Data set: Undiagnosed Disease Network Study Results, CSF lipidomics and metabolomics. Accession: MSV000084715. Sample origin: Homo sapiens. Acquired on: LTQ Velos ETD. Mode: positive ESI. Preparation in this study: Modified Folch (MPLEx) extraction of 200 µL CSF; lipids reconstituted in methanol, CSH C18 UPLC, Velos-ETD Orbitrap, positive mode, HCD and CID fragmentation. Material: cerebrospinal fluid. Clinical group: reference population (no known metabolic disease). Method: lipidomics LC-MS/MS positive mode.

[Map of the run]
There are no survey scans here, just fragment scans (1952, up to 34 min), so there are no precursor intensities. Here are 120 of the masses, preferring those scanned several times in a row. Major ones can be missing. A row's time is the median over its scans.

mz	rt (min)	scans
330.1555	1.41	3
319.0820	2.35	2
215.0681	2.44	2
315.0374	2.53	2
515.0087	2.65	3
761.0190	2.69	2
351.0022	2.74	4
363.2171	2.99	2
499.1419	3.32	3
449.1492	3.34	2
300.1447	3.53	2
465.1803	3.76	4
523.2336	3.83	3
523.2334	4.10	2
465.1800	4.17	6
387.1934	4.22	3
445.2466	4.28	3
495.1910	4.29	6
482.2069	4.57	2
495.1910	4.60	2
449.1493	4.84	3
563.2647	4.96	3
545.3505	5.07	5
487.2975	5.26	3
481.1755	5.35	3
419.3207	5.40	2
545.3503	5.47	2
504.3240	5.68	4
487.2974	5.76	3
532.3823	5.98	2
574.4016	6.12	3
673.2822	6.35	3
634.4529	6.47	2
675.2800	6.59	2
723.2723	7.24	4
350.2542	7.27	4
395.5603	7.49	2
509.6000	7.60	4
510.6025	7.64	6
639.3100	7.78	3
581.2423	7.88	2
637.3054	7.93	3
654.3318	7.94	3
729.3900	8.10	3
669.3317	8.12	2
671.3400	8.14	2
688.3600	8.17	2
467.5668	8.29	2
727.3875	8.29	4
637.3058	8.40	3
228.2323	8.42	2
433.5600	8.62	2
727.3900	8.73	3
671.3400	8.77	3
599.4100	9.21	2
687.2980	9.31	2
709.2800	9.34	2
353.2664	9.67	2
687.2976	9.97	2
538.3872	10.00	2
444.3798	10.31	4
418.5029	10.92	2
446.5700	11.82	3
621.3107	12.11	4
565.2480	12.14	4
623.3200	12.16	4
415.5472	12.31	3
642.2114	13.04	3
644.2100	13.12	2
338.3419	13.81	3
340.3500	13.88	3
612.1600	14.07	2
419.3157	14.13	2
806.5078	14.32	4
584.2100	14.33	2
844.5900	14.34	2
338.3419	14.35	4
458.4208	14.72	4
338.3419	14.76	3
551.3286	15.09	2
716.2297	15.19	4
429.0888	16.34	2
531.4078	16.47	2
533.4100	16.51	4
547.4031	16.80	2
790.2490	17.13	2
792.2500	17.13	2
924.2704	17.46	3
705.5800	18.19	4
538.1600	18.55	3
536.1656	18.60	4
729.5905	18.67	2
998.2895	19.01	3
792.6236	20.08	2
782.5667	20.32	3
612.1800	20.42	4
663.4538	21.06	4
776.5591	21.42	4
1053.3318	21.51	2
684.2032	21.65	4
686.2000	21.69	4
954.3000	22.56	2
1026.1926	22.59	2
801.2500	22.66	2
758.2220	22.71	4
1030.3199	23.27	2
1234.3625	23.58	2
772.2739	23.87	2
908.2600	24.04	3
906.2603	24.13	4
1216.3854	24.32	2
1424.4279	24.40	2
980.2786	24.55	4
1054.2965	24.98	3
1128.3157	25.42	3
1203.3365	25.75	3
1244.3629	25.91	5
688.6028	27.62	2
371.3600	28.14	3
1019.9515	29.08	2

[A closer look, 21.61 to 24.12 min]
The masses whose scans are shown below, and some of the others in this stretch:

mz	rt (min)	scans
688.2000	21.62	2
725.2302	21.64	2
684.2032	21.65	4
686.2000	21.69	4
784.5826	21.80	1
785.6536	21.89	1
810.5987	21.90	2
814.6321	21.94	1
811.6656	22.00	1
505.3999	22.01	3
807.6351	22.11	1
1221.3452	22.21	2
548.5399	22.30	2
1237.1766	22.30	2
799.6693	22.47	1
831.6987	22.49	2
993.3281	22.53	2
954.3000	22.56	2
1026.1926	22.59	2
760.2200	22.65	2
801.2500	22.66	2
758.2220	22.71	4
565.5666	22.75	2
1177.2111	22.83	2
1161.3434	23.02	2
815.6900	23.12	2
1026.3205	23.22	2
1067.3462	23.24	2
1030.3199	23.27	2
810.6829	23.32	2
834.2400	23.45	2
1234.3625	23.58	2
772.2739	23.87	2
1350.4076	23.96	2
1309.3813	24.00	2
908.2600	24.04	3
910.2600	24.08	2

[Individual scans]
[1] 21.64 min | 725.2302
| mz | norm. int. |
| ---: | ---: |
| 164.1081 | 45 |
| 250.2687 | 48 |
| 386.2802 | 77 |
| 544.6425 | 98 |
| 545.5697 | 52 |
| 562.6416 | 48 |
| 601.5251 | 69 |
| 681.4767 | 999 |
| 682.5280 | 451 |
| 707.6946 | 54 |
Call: Best ion formula, uncertain: C33H41O18+. A better scan would help confirm this. Some main peaks are unassigned, so the spectrum may be mixed.

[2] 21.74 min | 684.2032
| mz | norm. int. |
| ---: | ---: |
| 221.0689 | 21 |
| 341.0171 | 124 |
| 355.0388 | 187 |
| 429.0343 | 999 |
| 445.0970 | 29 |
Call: Likely siloxane background ion. A better scan would help confirm this. Confidence 0.93.

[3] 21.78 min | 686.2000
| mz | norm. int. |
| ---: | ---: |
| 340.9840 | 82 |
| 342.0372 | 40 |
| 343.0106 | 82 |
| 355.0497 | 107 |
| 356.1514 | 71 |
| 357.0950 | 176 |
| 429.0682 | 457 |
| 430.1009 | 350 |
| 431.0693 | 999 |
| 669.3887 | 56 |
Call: Likely siloxane background ion. A better scan would help confirm this. Confidence 0.93.

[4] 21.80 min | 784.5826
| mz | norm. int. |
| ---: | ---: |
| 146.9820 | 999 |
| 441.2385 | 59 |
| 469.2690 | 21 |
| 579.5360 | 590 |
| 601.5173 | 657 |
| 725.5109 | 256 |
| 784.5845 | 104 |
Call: Best ion formula, uncertain: C42H84NNaO8P+. Confidence 0.63. Likely class: Glycerophospholipids.
Assigned peaks: 784.5845 C42H84NNaO8P+ precursor; 725.5109 C39H75NaO8P+ loss of C3H9N; 601.5173 C37H70NaO4+; 579.5360 C37H71O4+; 441.2385 C21H39NaO6P+; 146.9820 C2H5NaO4P+

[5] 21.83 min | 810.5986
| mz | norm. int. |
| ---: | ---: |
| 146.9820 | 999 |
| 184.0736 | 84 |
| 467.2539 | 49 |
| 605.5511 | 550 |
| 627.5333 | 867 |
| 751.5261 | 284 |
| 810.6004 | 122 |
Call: Ion formula C44H86NNaO8P+; adduct and structure open. A better scan would help confirm this. Confidence 0.92.
Assigned peaks: 810.6004 C44H86NNaO8P+ precursor; 751.5261 C41H77NaO8P+ loss of C3H9N; 627.5333 C39H72NaO4+; 605.5511 C39H73O4+; 467.2539 C23H41NaO6P+; 146.9820 C2H5NaO4P+

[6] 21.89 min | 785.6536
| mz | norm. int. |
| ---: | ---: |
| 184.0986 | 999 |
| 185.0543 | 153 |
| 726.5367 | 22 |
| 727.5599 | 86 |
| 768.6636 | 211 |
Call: Best ion formula, uncertain: C45H90N2O6P+.

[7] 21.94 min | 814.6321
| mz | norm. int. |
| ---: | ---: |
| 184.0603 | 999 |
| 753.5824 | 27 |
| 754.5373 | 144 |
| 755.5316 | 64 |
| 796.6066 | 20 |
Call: Best ion formula, uncertain: C46H89NO8P+. A better scan would help confirm this. Confidence 0.80.
Assigned peaks: 184.0603 C8H10NO4+

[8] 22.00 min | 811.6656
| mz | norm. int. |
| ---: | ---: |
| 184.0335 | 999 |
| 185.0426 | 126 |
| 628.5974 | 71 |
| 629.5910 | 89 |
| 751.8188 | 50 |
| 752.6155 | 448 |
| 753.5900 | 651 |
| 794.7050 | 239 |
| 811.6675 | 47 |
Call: Best ion formula, uncertain: C47H92N2O6P+. A better scan would help confirm this. Some main peaks are unassigned, so the spectrum may be mixed.

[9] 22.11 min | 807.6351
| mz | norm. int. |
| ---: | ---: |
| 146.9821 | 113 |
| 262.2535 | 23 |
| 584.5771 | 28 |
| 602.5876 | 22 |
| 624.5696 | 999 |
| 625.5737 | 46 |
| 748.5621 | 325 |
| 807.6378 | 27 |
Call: A weak lead: SM 40:2;O2, C45H89N2O6P, [M+Na]+. Confidence 0.51.
Assigned peaks: 807.6378 C45H89N2NaO6P+ precursor; 748.5621 C42H80NNaO6P+ loss of C3H9N; 624.5696 C40H75NNaO2+; 146.9821 C2H5NaO4P+

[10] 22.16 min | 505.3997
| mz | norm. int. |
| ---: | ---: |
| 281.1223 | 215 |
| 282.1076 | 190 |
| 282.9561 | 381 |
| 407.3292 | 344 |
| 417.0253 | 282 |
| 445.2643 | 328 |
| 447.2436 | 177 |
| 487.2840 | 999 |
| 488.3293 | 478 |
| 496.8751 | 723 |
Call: Best ion formula, uncertain: C30H53N2O4+. A better scan would help confirm this. Some main peaks are unassigned, so the spectrum may be mixed.

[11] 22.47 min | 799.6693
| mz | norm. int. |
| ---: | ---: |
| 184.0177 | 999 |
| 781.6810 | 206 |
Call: Best ion formula, uncertain: C46H92N2O6P+. A better scan would help confirm this.

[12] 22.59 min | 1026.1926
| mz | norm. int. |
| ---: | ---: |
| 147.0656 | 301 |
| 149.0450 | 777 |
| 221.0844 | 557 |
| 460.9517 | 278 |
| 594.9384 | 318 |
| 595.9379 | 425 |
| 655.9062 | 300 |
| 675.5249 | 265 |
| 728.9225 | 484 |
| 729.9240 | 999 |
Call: Small ions: 149.0450 C5H9O5+, 147.0656 C6H11O4+. Formula: undetermined. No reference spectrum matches.

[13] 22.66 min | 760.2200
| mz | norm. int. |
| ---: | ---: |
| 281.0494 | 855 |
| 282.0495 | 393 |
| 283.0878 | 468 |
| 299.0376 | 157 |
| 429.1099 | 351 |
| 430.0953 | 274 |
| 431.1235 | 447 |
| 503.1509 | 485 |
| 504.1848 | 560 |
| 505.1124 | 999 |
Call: Likely siloxane background ion. A better scan would help confirm this. Confidence 0.93.

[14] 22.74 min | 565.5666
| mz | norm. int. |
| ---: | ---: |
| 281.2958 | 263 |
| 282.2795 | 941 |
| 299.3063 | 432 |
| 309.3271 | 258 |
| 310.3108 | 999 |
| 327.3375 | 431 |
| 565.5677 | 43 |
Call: Likely N-[2-(hexadecanoylamino)ethyl]octadecanamide, CCCCCCCCCCCCCCCCCC(=O)NCCNC(=O)CCCCCCCCCCCCCCC or a close isomer (C36H72N2O2, [M+H]+). Confidence 0.73.
Assigned peaks: 565.5677 C36H73N2O2+ precursor; 327.3375 C20H43N2O+; 310.3108 C20H40NO+; 309.3271 C20H41N2+; 299.3063 C18H39N2O+; 282.2795 C18H36NO+; 281.2958 C18H37N2+

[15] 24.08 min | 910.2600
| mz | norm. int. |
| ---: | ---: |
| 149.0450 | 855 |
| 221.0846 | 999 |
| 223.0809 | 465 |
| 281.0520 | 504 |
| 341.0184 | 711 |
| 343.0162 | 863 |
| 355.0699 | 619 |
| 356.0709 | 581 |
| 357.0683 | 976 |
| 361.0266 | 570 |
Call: Small ions: 149.0450 C5H9O5+. Formula: undetermined. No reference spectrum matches.

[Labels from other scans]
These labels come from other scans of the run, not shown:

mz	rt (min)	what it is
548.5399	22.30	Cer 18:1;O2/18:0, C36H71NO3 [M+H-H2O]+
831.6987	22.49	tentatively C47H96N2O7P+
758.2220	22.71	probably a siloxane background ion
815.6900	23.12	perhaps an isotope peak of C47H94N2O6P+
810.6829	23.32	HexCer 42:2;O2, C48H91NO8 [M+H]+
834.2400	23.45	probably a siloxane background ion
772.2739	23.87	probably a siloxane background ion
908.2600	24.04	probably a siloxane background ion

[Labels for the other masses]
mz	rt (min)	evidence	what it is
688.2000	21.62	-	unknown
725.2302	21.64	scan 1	tentatively C33H41O18+ (the spectrum may be mixed)
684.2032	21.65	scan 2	probably a siloxane background ion
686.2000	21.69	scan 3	probably a siloxane background ion
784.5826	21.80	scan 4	tentatively C42H84NNaO8P+
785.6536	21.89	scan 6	tentatively C45H90N2O6P+
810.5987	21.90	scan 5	probably C44H86NNaO8P+
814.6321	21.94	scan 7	tentatively C46H89NO8P+
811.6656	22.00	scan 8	tentatively C47H92N2O6P+ (the spectrum may be mixed)
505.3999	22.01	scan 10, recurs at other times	tentatively C30H53N2O4+ (the spectrum may be mixed) (perhaps background, or a peak's tail)
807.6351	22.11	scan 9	tentatively SM 40:2;O2, C45H89N2O6P [M+Na]+
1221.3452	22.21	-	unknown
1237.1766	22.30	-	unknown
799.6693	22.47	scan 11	tentatively C46H92N2O6P+
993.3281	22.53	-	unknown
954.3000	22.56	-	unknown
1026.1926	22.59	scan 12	unknown
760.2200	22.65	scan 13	probably a siloxane background ion
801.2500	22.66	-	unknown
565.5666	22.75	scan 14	likely N-[2-(hexadecanoylamino)ethyl]octadecanamide or an isomer, C36H72N2O2 [M+H]+, usually a lab contaminant
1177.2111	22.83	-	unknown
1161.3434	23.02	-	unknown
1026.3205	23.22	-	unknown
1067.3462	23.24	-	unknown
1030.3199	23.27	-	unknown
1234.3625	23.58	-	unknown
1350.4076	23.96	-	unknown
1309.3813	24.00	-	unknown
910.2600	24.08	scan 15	unknown